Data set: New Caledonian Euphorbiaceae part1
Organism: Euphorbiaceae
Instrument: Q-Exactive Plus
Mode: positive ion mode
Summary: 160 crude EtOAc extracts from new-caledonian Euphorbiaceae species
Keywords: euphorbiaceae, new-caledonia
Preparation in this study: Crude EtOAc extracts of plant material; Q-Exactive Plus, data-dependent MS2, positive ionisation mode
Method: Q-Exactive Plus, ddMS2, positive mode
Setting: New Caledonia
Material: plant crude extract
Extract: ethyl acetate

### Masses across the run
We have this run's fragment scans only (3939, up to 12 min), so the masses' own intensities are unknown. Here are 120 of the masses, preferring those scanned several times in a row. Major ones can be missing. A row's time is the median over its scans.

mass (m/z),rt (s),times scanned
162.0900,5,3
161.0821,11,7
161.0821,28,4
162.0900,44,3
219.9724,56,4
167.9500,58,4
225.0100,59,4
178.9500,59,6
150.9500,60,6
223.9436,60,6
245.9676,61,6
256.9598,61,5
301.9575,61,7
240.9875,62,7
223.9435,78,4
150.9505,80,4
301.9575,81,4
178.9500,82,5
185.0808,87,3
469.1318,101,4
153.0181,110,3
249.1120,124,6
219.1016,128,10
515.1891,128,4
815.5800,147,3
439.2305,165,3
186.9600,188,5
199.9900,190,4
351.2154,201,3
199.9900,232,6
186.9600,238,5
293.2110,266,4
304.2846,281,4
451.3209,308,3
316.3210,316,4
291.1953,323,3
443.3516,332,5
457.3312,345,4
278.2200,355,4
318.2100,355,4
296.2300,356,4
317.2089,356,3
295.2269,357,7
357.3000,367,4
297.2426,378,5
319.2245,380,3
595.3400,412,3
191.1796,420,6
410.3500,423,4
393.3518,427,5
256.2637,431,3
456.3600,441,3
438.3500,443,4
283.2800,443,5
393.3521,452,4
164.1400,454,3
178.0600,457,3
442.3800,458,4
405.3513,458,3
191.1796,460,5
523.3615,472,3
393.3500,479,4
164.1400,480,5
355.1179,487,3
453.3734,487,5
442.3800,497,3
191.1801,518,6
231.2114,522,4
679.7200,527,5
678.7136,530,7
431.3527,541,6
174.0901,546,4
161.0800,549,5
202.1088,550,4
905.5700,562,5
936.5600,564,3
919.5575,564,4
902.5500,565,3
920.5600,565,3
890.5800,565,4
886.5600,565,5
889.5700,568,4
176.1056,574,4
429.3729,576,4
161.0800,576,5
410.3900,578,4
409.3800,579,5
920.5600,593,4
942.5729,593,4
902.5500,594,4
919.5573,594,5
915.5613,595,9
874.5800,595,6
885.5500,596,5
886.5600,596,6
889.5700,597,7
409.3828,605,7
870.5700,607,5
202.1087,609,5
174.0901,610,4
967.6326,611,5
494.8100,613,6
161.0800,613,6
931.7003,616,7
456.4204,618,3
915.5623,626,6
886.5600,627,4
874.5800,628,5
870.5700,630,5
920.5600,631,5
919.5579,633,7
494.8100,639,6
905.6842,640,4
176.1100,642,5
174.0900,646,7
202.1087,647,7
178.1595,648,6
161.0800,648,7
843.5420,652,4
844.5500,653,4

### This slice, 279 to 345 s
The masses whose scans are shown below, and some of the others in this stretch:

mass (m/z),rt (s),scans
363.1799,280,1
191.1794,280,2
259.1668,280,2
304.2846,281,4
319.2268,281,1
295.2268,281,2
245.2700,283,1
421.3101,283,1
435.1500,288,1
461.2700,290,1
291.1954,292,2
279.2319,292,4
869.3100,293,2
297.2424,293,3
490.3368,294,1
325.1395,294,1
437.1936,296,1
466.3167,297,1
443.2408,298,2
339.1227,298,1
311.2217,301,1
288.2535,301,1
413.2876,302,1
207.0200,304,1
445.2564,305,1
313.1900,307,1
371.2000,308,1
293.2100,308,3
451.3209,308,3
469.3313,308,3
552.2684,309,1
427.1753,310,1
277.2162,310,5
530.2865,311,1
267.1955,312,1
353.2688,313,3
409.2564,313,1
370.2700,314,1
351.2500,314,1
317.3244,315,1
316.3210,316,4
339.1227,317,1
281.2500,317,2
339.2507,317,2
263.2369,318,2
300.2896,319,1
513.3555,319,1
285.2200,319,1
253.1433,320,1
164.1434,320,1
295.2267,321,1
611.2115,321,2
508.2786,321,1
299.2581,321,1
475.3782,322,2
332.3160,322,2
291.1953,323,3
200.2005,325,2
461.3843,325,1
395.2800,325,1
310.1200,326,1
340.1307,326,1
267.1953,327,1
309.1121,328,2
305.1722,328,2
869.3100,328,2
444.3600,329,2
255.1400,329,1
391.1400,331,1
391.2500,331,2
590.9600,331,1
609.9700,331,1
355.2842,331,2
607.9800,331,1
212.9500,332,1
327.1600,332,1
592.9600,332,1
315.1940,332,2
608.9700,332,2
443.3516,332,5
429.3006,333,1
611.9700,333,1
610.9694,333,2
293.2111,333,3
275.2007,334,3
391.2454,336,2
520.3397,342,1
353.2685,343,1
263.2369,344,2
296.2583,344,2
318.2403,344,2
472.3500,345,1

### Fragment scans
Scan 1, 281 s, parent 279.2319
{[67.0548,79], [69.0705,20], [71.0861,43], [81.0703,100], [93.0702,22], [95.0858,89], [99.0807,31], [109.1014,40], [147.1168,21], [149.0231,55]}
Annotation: [M+H-H2O]+ of FA 18:2;O, C18H32O3; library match, given at the level the spectrum supports. The places of the oxygens and of any double bond are not determined.
Annotated peaks: 147.1168 C11H15+ | 109.1014 C8H13+ | 99.0807 C6H11O+ | 95.0858 C7H11+ | 93.0702 C7H9+ | 81.0703 C6H9+ | 71.0861 C5H11+ | 69.0705 C5H9+ | 67.0548 C5H7+

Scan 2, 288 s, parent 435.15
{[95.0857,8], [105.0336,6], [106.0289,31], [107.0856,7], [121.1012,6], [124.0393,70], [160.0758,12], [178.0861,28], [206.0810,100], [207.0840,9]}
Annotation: Low-mass fragments fit 124.0393 C6H6NO2+, 107.0856 C8H11+, 95.0857 C7H11+. No formula scored well. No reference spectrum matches.

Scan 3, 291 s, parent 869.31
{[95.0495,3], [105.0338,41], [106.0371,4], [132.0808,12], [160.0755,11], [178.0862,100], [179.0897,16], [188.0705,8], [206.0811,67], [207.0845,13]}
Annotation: Low-mass fragments fit 160.0755 C10H10NO+, 132.0808 C9H10N+. No formula scored well. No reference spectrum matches.

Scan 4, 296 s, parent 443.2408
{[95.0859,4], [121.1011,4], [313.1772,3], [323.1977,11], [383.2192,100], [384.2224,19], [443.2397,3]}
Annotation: No formula scored well. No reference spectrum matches.

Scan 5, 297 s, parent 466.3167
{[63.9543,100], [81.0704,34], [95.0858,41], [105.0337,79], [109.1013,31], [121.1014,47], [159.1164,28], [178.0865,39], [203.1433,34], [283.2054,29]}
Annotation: Low-mass fragments fit 109.1013 C8H13+, 95.0858 C7H11+, 81.0704 C6H9+. No formula scored well. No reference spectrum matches.

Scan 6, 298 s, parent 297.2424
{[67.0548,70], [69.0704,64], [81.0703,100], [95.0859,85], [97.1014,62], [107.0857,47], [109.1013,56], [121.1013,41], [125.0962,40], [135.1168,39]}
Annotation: [M+H]+ of FA 18:2;O, C18H32O3; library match, given at the level the spectrum supports.
Annotated peaks: 125.0962 C8H13O+ | 109.1013 C8H13+ | 107.0857 C8H11+ | 97.1014 C7H13+ | 95.0859 C7H11+ | 81.0703 C6H9+ | 69.0704 C5H9+ | 67.0548 C5H7+

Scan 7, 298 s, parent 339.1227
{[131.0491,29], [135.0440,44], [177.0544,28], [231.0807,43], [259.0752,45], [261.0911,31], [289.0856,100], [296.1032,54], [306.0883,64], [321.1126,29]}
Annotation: No formula scored well. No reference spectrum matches.

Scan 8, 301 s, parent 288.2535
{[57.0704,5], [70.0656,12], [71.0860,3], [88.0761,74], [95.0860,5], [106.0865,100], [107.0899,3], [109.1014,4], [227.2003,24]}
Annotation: C16H33NO3, seen as [M+H]+. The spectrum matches Lauryl diethanolamide, CCCCCCCCCCCC(=O)N(CCO)CCO (MSI level 2). Chain isomers are possible.
Annotated peaks: 227.2003 C14H27O2+ (C2H7NO lost) | 109.1014 C8H13+ | 106.0865 C4H12NO2+ | 95.0860 C7H11+ | 88.0761 C4H10NO+ | 71.0860 C5H11+ | 70.0656 C4H8N+ | 57.0704 C4H9+

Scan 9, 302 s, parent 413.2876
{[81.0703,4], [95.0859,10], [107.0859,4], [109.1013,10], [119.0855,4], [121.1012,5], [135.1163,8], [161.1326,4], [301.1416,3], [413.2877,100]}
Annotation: Low-mass fragments fit 161.1326 C12H17+, 119.0855 C9H11+, 109.1013 C8H13+, 107.0859 C8H11+, 95.0859 C7H11+, 81.0703 C6H9+. No formula scored well. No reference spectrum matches.

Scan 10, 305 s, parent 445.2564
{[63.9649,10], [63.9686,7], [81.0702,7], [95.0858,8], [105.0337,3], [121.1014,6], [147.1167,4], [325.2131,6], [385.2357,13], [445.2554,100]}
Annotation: Low-mass fragments fit 147.1167 C11H15+, 95.0858 C7H11+, 81.0702 C6H9+. No formula scored well. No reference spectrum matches.

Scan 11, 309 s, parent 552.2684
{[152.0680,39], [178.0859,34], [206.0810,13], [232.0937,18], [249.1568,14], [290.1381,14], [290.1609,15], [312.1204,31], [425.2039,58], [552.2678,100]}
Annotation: No formula scored well. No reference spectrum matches.

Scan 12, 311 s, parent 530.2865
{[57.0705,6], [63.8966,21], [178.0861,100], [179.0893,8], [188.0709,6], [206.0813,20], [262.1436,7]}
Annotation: No formula scored well. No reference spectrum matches.

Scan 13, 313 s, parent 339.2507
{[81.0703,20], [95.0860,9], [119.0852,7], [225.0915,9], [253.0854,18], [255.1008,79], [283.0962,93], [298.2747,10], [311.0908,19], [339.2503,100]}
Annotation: Low-mass fragments fit 119.0852 C9H11+, 95.0860 C7H11+, 81.0703 C6H9+. No formula scored well. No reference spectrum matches.

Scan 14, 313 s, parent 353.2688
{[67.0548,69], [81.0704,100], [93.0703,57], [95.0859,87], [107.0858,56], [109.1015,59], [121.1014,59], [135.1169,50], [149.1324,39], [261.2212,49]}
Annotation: MG 18:3, C21H36O4, [M+H]+ (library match). Double-bond position and branching are not determined.
Annotated peaks: 261.2212 C18H29O+ (C3H8O3 lost) | 149.1324 C11H17+ | 109.1015 C8H13+ | 107.0858 C8H11+ | 95.0859 C7H11+ | 93.0703 C7H9+ | 81.0704 C6H9+ | 67.0548 C5H7+

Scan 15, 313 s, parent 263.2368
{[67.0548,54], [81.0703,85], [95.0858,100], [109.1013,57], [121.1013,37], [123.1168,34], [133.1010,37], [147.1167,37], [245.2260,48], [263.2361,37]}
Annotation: [M+H]+, C18H30O, CC(C)(C)c1cc(C(C)(C)C)c(O)c(C(C)(C)C)c1, 2,4,6-Tri-tert-butylphenol [level 2].
Annotated peaks: 263.2361 C18H31O+ (precursor) | 245.2260 C18H29+ (H2O lost) | 147.1167 C11H15+ | 123.1168 C9H15+ | 109.1013 C8H13+ | 95.0858 C7H11+ | 81.0703 C6H9+ | 67.0548 C5H7+

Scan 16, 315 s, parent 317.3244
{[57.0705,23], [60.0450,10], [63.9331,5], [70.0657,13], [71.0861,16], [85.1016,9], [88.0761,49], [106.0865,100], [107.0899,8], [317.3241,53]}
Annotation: Ion C19H42NO2+, likely [M+H]+ of C19H41NO2; structure open. What was isolated is the M+1 isotope of that ion.

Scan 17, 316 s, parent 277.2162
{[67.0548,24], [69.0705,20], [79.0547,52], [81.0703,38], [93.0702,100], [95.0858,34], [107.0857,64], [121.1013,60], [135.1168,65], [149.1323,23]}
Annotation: C18H30O3, seen as [M+H-H2O]+: FA 18:3;O. The places of the oxygens and of any double bond are not determined.
Annotated peaks: 149.1323 C11H17+ | 107.0857 C8H11+ | 95.0858 C7H11+ | 93.0702 C7H9+ | 81.0703 C6H9+ | 79.0547 C6H7+ | 69.0705 C5H9+ | 67.0548 C5H7+

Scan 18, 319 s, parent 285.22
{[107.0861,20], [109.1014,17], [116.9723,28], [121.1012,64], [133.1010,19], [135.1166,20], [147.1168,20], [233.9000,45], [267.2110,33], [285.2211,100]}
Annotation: Low-mass fragments fit 147.1168 C11H15+, 109.1014 C8H13+, 107.0861 C8H11+. No formula scored well. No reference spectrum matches.

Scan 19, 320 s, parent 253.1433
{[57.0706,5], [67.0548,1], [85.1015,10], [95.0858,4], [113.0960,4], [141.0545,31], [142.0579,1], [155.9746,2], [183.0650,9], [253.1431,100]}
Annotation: Low-mass fragments fit 141.0545 C7H9O3+, 113.0960 C7H13O+, 95.0858 C7H11+, 85.1015 C6H13+. No formula scored well. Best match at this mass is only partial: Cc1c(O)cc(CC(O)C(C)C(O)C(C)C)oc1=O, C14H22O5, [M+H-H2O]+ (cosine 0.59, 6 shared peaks).

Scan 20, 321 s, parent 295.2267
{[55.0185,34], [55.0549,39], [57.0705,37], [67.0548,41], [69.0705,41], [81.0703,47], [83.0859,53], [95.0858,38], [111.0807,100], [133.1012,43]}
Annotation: [M+H]+ of C18H30O3. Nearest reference: FA 18:3;O; the fit is partial.
Annotated peaks: 111.0807 C7H11O+ | 95.0858 C7H11+ | 83.0859 C6H11+ | 81.0703 C6H9+ | 69.0705 C5H9+ | 67.0548 C5H7+ | 57.0705 C4H9+ | 55.0549 C4H7+ | 55.0185 C3H3O+

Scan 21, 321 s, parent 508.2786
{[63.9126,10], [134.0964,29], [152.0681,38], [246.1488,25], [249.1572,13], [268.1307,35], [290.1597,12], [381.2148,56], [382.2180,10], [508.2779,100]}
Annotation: Low-mass fragments fit 134.0964 C9H12N+. No formula scored well. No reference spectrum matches.

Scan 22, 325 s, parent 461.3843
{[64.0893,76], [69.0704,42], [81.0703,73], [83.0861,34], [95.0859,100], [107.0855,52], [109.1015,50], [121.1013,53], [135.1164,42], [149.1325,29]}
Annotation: Low-mass fragments fit 149.1325 C11H17+, 109.1015 C8H13+, 107.0855 C8H11+, 95.0859 C7H11+, 83.0861 C6H11+, 81.0703 C6H9+, 69.0704 C5H9+. No formula scored well. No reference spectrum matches.

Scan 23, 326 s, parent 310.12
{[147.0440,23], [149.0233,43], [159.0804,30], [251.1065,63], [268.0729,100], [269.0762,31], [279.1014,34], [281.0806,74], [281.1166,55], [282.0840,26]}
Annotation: Probably not a sample metabolite as such: calcium adduct ion, CaC13H22N2O4+.

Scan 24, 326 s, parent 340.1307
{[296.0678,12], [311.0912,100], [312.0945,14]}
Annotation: No formula scored well. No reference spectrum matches.

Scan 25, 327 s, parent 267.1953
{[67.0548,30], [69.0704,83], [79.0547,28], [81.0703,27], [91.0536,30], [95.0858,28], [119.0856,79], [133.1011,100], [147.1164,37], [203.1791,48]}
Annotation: Low-mass fragments fit 119.0856 C9H11+, 95.0858 C7H11+, 81.0703 C6H9+, 79.0547 C6H7+, 69.0704 C5H9+, 67.0548 C5H7+. No formula scored well. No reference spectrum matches.

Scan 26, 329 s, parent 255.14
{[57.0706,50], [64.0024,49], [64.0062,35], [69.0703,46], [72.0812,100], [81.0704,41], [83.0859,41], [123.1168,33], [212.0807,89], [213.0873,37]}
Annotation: Low-mass fragments fit 123.1168 C9H15+, 83.0859 C6H11+, 81.0704 C6H9+, 69.0703 C5H9+. No formula scored well. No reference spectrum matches.

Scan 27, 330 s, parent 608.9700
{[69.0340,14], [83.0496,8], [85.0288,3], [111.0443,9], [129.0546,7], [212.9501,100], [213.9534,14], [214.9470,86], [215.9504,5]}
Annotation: Low-mass fragments fit 129.0546 C6H9O3+, 111.0443 C6H7O2+, 83.0496 C5H7O+, 69.0340 C4H5O+. No formula scored well. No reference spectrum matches.

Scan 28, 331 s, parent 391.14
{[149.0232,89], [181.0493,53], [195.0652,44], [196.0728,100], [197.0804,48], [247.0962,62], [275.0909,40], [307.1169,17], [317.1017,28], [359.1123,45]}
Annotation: Probably not a sample metabolite as such: calcium adduct ion, CaC14H27N2O8+.

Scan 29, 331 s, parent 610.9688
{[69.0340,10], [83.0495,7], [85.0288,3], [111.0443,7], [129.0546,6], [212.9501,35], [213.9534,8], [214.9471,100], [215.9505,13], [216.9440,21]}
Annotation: Likely inorganic or metal-containing ion.

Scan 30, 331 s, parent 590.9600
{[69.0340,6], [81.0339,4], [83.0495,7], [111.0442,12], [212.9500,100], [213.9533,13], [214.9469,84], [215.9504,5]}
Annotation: Likely inorganic or metal-containing ion.

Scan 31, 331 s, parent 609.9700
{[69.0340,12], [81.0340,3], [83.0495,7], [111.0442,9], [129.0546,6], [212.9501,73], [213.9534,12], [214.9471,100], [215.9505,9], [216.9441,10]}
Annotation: Low-mass fragments fit 129.0546 C6H9O3+, 111.0442 C6H7O2+, 83.0495 C5H7O+, 69.0340 C4H5O+. No formula scored well. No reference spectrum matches.

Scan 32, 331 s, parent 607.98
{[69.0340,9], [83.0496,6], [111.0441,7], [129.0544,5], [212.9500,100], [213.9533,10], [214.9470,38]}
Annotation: Low-mass fragments fit 111.0441 C6H7O2+, 83.0496 C5H7O+, 69.0340 C4H5O+. No formula scored well. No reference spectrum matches.

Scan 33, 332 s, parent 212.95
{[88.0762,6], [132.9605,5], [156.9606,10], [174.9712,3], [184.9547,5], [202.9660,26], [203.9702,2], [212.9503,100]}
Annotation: Likely inorganic or metal-containing ion.

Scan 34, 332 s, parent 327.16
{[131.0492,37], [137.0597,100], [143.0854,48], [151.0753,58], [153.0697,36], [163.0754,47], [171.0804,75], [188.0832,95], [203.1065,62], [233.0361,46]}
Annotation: Probably not a sample metabolite as such: calcium adduct ion, CaC17H28O2Na+.

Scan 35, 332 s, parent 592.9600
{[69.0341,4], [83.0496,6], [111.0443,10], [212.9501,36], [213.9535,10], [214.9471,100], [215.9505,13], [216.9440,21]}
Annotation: Likely inorganic or metal-containing ion.

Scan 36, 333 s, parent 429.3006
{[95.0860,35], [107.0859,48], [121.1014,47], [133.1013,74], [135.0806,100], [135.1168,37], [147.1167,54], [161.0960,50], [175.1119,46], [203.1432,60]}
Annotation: Low-mass fragments fit 147.1167 C11H15+, 135.0806 C9H11O+, 107.0859 C8H11+, 95.0860 C7H11+. No formula scored well. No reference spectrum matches.

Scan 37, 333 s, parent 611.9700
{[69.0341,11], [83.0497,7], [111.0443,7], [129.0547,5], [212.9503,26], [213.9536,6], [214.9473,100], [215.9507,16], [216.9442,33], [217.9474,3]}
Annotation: Low-mass fragments fit 129.0547 C6H9O3+, 111.0443 C6H7O2+, 83.0497 C5H7O+. No formula scored well. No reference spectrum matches.

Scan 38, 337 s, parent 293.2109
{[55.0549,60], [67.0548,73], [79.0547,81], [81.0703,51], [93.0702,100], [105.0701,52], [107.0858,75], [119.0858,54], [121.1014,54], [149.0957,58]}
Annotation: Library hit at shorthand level: FA 18:3;O2 | C18H30O4 | [M+H-H2O]+. The places of the oxygens and of any double bond are not determined.
Annotated peaks: 149.0957 C10H13O+ | 119.0858 C9H11+ | 107.0858 C8H11+ | 105.0701 C8H9+ | 93.0702 C7H9+ | 81.0703 C6H9+ | 79.0547 C6H7+ | 67.0548 C5H7+ | 55.0549 C4H7+

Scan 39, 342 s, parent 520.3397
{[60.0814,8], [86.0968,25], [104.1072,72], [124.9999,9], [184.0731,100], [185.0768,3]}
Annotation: lysophosphatidylcholine; LPC 18:2; C26H50NO7P; [M+H]+. Double-bond position and branching are not determined.
Annotated peaks: 184.0731 C5H15NO4P+ | 124.9999 C2H6O4P+ | 104.1072 C5H14NO+ | 86.0968 C5H12N+ | 60.0814 C3H10N+

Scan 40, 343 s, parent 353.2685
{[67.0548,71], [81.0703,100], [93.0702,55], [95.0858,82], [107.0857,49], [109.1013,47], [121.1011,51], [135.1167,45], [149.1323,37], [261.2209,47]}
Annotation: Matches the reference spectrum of MG 18:3: C21H36O4, ion [M+H]+. Double-bond position and branching are not determined.
Annotated peaks: 261.2209 C18H29O+ (C3H8O3 lost) | 149.1323 C11H17+ | 109.1013 C8H13+ | 107.0857 C8H11+ | 95.0858 C7H11+ | 93.0702 C7H9+ | 81.0703 C6H9+ | 67.0548 C5H7+

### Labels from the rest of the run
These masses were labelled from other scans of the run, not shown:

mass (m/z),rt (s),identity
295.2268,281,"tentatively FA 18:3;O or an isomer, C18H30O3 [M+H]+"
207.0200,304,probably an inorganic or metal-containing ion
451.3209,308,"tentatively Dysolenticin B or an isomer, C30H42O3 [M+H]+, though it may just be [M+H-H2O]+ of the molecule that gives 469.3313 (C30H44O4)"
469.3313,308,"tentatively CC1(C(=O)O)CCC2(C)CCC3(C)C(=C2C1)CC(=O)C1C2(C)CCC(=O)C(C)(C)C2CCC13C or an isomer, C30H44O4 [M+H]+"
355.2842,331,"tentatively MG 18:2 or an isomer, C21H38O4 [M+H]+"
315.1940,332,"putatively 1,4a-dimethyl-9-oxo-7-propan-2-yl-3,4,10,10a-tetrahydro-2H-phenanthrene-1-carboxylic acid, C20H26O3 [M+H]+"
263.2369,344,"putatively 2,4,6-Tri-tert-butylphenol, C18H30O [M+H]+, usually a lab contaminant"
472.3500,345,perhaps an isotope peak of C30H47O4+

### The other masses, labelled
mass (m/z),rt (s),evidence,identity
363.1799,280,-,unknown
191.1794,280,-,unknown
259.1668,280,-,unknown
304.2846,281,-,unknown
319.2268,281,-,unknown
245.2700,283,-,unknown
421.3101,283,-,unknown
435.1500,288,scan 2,unknown
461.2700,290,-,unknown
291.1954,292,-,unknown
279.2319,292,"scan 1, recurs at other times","putatively FA 18:2;O, C18H32O3 [M+H-H2O]+ (perhaps background, or a peak's tail)"
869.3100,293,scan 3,unknown
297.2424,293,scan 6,"putatively FA 18:2;O, C18H32O3 [M+H]+"
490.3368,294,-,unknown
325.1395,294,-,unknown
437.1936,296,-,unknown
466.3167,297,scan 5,unknown
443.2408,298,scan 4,unknown
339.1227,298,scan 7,unknown
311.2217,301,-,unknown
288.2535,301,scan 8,"putatively Lauryl diethanolamide or an isomer, C16H33NO3 [M+H]+, usually a lab contaminant"
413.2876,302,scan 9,unknown
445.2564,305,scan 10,unknown
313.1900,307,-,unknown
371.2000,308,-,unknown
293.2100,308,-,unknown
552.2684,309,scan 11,unknown
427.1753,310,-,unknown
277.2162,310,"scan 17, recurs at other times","putatively FA 18:3;O, C18H30O3 [M+H-H2O]+ (perhaps background, or a peak's tail)"
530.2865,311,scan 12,unknown
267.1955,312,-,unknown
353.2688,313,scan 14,"putatively MG 18:3, C21H36O4 [M+H]+"
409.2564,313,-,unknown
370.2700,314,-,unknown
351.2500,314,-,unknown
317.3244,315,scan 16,perhaps an isotope peak of C19H42NO2+
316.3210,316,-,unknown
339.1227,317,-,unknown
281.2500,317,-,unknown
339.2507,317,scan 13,unknown
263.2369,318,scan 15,"putatively 2,4,6-Tri-tert-butylphenol, C18H30O [M+H]+, usually a lab contaminant"
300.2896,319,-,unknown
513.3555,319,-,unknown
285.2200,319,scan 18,unknown
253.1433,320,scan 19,unknown
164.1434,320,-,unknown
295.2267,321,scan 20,"tentatively FA 18:3;O or an isomer, C18H30O3 [M+H]+"
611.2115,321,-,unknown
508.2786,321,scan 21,unknown
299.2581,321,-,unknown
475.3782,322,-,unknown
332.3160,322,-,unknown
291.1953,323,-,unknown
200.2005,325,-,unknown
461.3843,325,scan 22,unknown
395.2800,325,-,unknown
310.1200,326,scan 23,probably a calcium adduct ion
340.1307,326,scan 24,unknown
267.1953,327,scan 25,unknown
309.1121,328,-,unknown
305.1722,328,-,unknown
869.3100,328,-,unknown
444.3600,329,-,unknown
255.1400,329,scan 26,unknown
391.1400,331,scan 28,probably a calcium adduct ion
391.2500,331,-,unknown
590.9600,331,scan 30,probably an inorganic or metal-containing ion
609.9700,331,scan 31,unknown
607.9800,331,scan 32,unknown
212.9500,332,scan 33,probably an inorganic or metal-containing ion
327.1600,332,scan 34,probably a calcium adduct ion
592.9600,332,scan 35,probably an inorganic or metal-containing ion
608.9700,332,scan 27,unknown
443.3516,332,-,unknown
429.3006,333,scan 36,unknown
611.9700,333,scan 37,unknown
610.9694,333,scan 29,probably an inorganic or metal-containing ion
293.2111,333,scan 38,"putatively FA 18:3;O2, C18H30O4 [M+H-H2O]+"
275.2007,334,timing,probably [M+H-2H2O]+ of the molecule that gives 293.2111 (putatively FA 18:3;O2)
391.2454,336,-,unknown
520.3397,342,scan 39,"LPC 18:2, C26H50NO7P [M+H]+"
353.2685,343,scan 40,"putatively MG 18:3, C21H36O4 [M+H]+"
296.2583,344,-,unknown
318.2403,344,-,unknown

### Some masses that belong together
- At 333 s, 2 masses probably come from one molecule, putatively FA 18:3;O2 (C18H30O4): 293.2111 [M+H-H2O]+ and 275.2007 [M+H-2H2O]+.